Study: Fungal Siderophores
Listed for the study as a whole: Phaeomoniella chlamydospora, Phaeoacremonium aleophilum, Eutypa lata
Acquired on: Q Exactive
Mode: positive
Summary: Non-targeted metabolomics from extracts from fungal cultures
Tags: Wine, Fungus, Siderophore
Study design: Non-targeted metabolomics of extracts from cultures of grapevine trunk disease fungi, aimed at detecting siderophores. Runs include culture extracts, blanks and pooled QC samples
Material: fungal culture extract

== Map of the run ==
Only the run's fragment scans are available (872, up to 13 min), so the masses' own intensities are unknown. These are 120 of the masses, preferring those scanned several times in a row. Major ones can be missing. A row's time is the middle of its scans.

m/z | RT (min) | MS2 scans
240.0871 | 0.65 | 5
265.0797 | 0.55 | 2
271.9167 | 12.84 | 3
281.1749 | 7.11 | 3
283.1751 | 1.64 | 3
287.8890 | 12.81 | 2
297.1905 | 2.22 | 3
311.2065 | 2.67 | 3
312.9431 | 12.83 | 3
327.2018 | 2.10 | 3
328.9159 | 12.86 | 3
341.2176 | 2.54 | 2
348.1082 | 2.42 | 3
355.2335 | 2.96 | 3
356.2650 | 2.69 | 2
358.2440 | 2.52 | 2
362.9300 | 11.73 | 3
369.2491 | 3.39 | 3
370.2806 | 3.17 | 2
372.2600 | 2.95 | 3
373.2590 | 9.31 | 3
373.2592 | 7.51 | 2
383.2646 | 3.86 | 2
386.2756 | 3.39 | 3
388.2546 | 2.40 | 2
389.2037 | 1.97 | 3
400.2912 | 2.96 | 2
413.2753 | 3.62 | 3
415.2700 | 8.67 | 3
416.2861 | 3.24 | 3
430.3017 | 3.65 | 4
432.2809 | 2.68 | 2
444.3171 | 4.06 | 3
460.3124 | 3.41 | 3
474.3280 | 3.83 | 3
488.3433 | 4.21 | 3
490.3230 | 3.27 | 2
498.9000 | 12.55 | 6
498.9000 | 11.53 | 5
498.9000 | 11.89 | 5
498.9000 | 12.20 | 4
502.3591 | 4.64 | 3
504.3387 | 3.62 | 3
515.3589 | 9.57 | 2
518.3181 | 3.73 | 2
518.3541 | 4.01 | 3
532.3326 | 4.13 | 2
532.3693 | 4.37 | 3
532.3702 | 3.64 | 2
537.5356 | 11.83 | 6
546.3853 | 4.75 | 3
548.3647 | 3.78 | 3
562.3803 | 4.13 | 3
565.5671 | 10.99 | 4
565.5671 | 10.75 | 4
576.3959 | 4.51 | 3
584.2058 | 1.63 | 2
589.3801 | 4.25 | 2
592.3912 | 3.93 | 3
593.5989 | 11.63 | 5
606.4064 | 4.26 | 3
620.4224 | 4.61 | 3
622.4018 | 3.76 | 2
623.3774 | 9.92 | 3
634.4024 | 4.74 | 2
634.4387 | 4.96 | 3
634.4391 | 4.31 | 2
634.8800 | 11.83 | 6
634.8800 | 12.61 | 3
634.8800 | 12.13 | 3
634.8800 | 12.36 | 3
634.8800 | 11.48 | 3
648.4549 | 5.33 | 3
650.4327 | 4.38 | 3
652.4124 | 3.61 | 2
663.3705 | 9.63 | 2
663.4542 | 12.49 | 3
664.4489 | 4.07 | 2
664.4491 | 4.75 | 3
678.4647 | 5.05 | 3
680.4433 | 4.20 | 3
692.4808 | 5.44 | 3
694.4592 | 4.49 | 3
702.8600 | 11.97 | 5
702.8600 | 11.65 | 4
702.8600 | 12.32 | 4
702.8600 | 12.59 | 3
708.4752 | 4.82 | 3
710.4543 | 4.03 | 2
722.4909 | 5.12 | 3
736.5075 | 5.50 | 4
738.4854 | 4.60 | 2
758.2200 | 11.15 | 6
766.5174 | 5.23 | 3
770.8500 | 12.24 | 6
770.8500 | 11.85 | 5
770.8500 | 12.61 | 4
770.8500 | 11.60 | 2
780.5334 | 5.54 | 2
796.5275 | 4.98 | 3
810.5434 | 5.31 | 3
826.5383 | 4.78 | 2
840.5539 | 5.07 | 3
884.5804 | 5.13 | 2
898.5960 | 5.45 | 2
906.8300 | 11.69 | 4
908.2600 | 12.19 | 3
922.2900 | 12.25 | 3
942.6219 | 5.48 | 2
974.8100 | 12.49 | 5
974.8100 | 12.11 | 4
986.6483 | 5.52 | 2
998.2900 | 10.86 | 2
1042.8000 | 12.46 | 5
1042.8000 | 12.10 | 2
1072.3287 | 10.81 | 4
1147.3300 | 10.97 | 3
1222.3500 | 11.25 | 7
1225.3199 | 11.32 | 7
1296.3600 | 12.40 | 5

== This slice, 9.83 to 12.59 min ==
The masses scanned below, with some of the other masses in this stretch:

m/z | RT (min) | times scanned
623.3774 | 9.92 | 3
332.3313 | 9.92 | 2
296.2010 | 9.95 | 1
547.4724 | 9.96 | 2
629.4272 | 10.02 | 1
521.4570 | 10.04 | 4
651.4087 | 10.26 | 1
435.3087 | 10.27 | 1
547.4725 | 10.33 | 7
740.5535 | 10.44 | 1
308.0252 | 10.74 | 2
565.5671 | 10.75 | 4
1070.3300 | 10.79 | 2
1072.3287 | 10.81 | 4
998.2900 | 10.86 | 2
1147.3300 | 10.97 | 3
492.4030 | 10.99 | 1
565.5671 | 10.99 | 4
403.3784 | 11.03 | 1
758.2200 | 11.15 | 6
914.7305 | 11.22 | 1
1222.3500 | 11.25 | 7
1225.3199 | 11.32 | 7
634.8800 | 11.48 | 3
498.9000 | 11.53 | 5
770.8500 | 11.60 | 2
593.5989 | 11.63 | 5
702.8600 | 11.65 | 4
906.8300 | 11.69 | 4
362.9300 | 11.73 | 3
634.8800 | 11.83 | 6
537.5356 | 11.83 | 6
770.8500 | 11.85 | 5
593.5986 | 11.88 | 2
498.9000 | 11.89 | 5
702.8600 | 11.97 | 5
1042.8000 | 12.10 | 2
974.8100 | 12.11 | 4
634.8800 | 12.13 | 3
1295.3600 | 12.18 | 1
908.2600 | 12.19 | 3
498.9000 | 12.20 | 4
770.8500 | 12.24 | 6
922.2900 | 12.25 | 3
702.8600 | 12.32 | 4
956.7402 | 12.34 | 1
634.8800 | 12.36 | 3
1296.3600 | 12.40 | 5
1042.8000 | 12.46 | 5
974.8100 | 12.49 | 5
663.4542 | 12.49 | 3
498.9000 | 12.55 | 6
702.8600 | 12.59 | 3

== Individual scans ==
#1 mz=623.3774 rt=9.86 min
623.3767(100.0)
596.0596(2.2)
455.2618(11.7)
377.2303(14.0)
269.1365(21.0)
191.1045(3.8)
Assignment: C32H56NaO10+; most likely C32H56O10 as [M+Na]+. No structure assigned. (p = 0.98).
Assigned peaks:
191.1045 = C10H16NaO2+
269.1365 = C12H22NaO5+
377.2303 = C20H34NaO5+
455.2618 = C22H40NaO8+ loss of C10H16O2
623.3767 = C32H56NaO10+ (precursor)

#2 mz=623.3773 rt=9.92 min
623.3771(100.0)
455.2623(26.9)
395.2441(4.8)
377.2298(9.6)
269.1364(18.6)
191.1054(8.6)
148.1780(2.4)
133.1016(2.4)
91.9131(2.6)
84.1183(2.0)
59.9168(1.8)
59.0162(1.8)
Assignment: C32H56NaO10+; most likely C32H56O10 as [M+Na]+. No structure assigned. (p = 0.97).
Assigned peaks:
191.1054 = C10H16NaO2+
269.1364 = C12H22NaO5+
377.2298 = C20H34NaO5+
395.2441 = C22H35O6+
455.2623 = C22H40NaO8+ loss of C10H16O2
623.3771 = C32H56NaO10+ (precursor)

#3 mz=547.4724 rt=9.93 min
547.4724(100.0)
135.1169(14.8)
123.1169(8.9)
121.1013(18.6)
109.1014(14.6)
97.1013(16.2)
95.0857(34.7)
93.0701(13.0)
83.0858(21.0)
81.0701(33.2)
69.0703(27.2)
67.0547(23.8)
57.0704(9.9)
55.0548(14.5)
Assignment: C35H63O4+; most likely C35H64O5 as [M+H-H2O]+. No structure assigned. (p = 0.95).
Assigned peaks:
55.0548 = C4H7+
57.0704 = C4H9+
67.0547 = C5H7+
69.0703 = C5H9+
81.0701 = C6H9+
83.0858 = C6H11+
93.0701 = C7H9+
95.0857 = C7H11+
97.1013 = C7H13+
109.1014 = C8H13+
121.1013 = C9H13+
123.1169 = C9H15+
135.1169 = C10H15+
547.4724 = C35H63O4+ (precursor)

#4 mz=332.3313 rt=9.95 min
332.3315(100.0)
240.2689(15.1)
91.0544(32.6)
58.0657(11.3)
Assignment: [M]+ of C23H42N: Benzyl-dimethyl-tetradecylammonium, CCCCCCCCCCCCCC[N+](C)(C)Cc1ccccc1, or an isomer much like it. (p = 0.97). Class: Benzene and substituted derivatives.
Assigned peaks:
58.0657 = C3H8N+
91.0544 = C7H7+
240.2689 = C16H34N+ loss of C7H8
332.3315 = C23H42N+ (precursor)

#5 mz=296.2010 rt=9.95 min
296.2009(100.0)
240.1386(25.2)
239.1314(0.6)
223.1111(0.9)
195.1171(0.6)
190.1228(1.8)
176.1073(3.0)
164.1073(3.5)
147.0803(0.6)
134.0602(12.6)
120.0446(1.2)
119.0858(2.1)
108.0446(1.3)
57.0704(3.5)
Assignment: Composition C20H26NO+; not identified further. (p = 1.00).
Assigned peaks:
57.0704 = C4H9+
108.0446 = C6H6NO+ loss of C14H20
119.0858 = C9H11+ loss of C11H15NO
120.0446 = C7H6NO+ loss of C13H20
134.0602 = C8H8NO+ loss of C12H18
164.1073 = C10H14NO+ loss of C10H12
176.1073 = C11H14NO+ loss of C9H12
190.1228 = C12H16NO+ loss of C8H10
240.1386 = C16H18NO+ loss of C4H8
296.2009 = C20H26NO+ (precursor)

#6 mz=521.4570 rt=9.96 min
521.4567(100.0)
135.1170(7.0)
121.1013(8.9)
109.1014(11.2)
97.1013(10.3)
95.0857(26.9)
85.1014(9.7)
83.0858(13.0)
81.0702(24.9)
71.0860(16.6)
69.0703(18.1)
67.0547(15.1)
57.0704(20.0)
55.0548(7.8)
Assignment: Composition C33H61O4+; not identified further. (p = 0.99).
Assigned peaks:
55.0548 = C4H7+
57.0704 = C4H9+
67.0547 = C5H7+
69.0703 = C5H9+
71.0860 = C5H11+
81.0702 = C6H9+
83.0858 = C6H11+
85.1014 = C6H13+
95.0857 = C7H11+
97.1013 = C7H13+
109.1014 = C8H13+
121.1013 = C9H13+
135.1170 = C10H15+
521.4567 = C33H61O4+ (precursor)

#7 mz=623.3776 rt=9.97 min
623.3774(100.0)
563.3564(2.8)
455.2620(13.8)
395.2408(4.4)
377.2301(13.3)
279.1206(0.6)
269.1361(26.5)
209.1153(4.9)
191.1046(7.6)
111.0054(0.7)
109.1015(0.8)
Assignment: C32H56NaO10+; most likely C32H56O10 as [M+Na]+. No structure assigned. (p = 0.99).
Assigned peaks:
191.1046 = C10H16NaO2+
209.1153 = C10H18NaO3+
269.1361 = C12H22NaO5+
377.2301 = C20H34NaO5+
395.2408 = C20H36NaO6+
455.2620 = C22H40NaO8+ loss of C10H16O2
563.3564 = C30H52NaO8+ loss of C2H4O2
623.3774 = C32H56NaO10+ (precursor)

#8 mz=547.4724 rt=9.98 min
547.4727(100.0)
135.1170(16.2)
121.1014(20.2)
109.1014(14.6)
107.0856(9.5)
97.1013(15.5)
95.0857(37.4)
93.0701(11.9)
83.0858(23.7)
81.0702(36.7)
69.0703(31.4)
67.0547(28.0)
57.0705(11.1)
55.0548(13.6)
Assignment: C35H63O4+; most likely C35H64O5 as [M+H-H2O]+. No structure assigned. (p = 0.95). Class: Glycerolipids.
Assigned peaks:
55.0548 = C4H7+
57.0705 = C4H9+
67.0547 = C5H7+
69.0703 = C5H9+
81.0702 = C6H9+
83.0858 = C6H11+
93.0701 = C7H9+
95.0857 = C7H11+
97.1013 = C7H13+
107.0856 = C8H11+
109.1014 = C8H13+
121.1014 = C9H13+
135.1170 = C10H15+
547.4727 = C35H63O4+ (precursor)

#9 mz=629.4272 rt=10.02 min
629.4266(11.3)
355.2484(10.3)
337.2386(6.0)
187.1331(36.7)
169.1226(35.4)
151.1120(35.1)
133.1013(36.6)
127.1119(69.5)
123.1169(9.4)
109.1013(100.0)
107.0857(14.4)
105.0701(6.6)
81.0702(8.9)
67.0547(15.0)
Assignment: Composition C34H61O10+; not identified further. (p = 0.98).
Assigned peaks:
67.0547 = C5H7+
81.0702 = C6H9+
105.0701 = C8H9+
107.0857 = C8H11+
109.1013 = C8H13+
123.1169 = C9H15+
127.1119 = C8H15O+
151.1120 = C10H15O+
169.1226 = C10H17O2+
187.1331 = C10H19O3+
337.2386 = C20H33O4+
355.2484 = C20H35O5+
629.4266 = C34H61O10+ (precursor)

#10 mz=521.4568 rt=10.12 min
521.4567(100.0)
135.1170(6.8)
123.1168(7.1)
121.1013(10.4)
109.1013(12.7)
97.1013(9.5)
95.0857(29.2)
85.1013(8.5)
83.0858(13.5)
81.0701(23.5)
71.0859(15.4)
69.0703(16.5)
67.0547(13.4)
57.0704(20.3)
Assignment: Composition C33H61O4+; not identified further. (p = 0.99). Class: Glycerolipids.
Assigned peaks:
57.0704 = C4H9+
67.0547 = C5H7+
69.0703 = C5H9+
71.0859 = C5H11+
81.0701 = C6H9+
83.0858 = C6H11+
85.1013 = C6H13+
95.0857 = C7H11+
97.1013 = C7H13+
109.1013 = C8H13+
121.1013 = C9H13+
123.1168 = C9H15+
135.1170 = C10H15+
521.4567 = C33H61O4+ (precursor)

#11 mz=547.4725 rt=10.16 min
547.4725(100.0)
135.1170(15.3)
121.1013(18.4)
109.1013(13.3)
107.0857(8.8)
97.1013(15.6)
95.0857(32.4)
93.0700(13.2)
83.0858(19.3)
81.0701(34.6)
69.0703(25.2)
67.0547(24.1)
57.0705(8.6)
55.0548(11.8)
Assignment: Composition C35H63O4+; not identified further. (p = 0.99).
Assigned peaks:
55.0548 = C4H7+
57.0705 = C4H9+
67.0547 = C5H7+
69.0703 = C5H9+
81.0701 = C6H9+
83.0858 = C6H11+
93.0700 = C7H9+
95.0857 = C7H11+
97.1013 = C7H13+
107.0857 = C8H11+
109.1013 = C8H13+
121.1013 = C9H13+
135.1170 = C10H15+
547.4725 = C35H63O4+ (precursor)

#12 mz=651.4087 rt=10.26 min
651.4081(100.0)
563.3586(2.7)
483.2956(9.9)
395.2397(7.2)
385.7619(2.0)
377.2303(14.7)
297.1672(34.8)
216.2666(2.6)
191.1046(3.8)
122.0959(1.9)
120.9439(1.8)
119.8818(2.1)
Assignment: C34H60NaO10+; most likely C34H60O10 as [M+Na]+. No structure assigned. (p = 0.93).
Assigned peaks:
191.1046 = C10H16NaO2+
297.1672 = C14H26NaO5+
377.2303 = C20H34NaO5+
483.2956 = C26H43O8+ loss of C8H17NaO2
563.3586 = C32H51O8+
651.4081 = C34H60NaO10+ (precursor)

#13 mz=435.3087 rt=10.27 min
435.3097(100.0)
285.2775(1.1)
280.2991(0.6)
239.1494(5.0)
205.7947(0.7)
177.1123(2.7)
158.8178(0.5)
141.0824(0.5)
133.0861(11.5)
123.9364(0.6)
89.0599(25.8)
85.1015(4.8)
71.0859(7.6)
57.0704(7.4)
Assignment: Best ion formula, uncertain: C24H44NaO5+. (p = 0.77).
Assigned peaks:
57.0704 = C4H9+
71.0859 = C5H11+
85.1015 = C6H13+
435.3097 = C24H44NaO5+ (precursor)
Structure candidates for C24H44O5 [M+Na]+, most likely first:
CCCCCC=CCC=CCCCCCCCC(=O)OCCOCCOCCO, p=0.26
none of these, p=0.74

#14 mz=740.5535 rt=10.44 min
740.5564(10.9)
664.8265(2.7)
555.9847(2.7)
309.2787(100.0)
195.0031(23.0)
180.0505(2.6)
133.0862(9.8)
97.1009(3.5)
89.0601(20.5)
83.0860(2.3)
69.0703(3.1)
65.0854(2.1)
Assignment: C38H78NO12+; most likely C38H74O12 as [M+NH4]+. No structure assigned. (p = 0.96). Class: Fatty Acyls.
Assigned peaks:
89.0601 = C4H9O2+
309.2787 = C20H37O2+
740.5564 = C38H78NO12+ (precursor)
Structure candidates for C38H74O12 [M+NH4]+, most likely first:
CCCCCCCCC=CCCCCCCCC(=O)OCCOCCOCCOCCOCCOCCOCCOCCOCCOCCO (in silico), p=0.22
none of these, p=0.78

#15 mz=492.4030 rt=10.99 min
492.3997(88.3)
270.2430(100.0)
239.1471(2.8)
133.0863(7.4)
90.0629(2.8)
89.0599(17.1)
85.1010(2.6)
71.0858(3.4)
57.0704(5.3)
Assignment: Fragments with one fitting formula: 89.0599 C4H9O2+, 57.0704 C4H9+. Candidate ion formulas, none certain: C28H55NNaO4+, score 0.10. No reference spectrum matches.

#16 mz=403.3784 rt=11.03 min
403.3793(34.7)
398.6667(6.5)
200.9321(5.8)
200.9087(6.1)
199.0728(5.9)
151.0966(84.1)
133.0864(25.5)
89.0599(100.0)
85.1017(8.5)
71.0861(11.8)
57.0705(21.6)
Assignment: Likely 2-[2-(2-octadecoxyethoxy)ethoxy]ethanol, CCCCCCCCCCCCCCCCCCOCCOCCOCCO or a close isomer (C24H50O4, [M+H]+). (p = 0.71).
Assigned peaks:
57.0705 = C4H9+
71.0861 = C5H11+
85.1017 = C6H13+
151.0966 = C6H15O4+
403.3793 = C24H51O4+ (precursor)

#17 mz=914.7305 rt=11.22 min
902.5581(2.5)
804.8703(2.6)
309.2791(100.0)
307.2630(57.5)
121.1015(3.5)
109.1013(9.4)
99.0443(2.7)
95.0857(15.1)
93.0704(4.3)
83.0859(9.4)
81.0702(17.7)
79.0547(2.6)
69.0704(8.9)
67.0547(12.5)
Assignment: Fragments with one fitting formula: 109.1013 C8H13+, 95.0857 C7H11+, 83.0859 C6H11+, 81.0702 C6H9+, 69.0704 C5H9+, 67.0547 C5H7+. No formula scored well. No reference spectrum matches.

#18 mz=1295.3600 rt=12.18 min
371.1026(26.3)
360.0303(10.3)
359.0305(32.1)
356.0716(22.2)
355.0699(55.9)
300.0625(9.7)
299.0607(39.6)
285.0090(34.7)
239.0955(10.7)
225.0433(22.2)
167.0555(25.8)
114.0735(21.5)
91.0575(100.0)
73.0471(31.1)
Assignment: Likely siloxane background ion. (p = 0.95)

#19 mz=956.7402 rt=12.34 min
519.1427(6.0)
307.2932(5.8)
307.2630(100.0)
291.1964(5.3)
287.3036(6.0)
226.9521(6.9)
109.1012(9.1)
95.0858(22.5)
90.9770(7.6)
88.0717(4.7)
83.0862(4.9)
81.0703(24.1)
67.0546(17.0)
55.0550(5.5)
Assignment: A weak lead: Hex2Cer 42:1;O2, C54H103NO13, [M+H-H2O]+. (p = 0.53).
Assigned peaks:
55.0550 = C4H7+
67.0546 = C5H7+
81.0703 = C6H9+
83.0862 = C6H11+
95.0858 = C7H11+
109.1012 = C8H13+
291.1964 = C18H27O3+
307.2630 = C20H35O2+

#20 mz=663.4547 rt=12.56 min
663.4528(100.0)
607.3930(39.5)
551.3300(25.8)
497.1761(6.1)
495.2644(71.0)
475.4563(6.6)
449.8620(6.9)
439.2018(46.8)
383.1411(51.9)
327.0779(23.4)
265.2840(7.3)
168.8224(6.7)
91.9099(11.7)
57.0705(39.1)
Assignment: Mass differences fit C4H8 to 607.3930. Fragments with one fitting formula: 57.0705 C4H9+. No formula scored well. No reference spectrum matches.

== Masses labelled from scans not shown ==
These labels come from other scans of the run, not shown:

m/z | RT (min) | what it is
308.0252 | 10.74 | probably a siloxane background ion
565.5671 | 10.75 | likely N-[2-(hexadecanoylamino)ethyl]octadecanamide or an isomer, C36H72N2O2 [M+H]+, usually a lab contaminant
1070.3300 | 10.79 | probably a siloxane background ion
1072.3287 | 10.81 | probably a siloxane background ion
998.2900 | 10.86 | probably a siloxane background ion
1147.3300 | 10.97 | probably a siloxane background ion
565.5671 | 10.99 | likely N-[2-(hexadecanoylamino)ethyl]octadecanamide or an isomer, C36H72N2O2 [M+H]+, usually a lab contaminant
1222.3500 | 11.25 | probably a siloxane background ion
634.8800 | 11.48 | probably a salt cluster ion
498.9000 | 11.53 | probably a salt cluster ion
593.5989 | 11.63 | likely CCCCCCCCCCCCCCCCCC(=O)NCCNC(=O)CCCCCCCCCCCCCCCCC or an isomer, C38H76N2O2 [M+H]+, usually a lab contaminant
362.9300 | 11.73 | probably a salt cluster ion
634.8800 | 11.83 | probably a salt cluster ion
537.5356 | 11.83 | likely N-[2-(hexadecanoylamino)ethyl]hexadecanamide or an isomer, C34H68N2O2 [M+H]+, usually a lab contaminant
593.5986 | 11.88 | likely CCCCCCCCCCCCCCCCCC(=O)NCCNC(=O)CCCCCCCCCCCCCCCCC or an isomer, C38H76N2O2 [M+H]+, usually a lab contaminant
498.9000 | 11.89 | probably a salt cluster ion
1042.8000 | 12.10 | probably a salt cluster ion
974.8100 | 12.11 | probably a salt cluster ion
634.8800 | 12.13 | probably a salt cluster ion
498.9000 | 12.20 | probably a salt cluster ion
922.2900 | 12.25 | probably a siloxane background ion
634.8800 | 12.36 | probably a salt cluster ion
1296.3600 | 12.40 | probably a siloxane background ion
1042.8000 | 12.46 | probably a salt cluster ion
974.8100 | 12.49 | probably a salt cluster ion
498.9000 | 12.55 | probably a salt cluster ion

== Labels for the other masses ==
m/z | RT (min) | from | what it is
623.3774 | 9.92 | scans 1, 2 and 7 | probably C32H56O10 [M+Na]+
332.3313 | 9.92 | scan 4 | Benzyl-dimethyl-tetradecylammonium or an isomer, C23H42N [M]+, usually a lab contaminant
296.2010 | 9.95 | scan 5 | C20H26NO+
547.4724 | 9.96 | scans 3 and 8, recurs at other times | probably C35H64O5 [M+H-H2O]+ (perhaps background, or a peak's tail)
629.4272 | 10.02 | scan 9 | C34H61O10+
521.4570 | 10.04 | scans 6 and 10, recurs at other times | C33H61O4+ (perhaps background, or a peak's tail)
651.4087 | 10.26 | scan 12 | probably C34H60O10 [M+Na]+
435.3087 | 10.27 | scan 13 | tentatively C24H44NaO5+
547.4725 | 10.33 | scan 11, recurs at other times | C35H63O4+ (perhaps background, or a peak's tail)
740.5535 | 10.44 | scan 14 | probably C38H74O12 [M+NH4]+
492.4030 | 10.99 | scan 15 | unlabelled
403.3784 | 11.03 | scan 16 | likely 2-[2-(2-octadecoxyethoxy)ethoxy]ethanol or an isomer, C24H50O4 [M+H]+, usually a lab contaminant
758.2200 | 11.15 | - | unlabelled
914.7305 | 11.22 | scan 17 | unlabelled
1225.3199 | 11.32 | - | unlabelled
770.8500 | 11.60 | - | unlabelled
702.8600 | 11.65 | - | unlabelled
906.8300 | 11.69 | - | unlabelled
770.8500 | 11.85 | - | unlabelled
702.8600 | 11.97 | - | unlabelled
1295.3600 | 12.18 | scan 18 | probably a siloxane background ion
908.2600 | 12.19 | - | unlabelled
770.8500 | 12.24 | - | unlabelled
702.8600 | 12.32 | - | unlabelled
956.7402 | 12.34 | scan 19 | tentatively Hex2Cer 42:1;O2, C54H103NO13 [M+H-H2O]+
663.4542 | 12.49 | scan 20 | unlabelled
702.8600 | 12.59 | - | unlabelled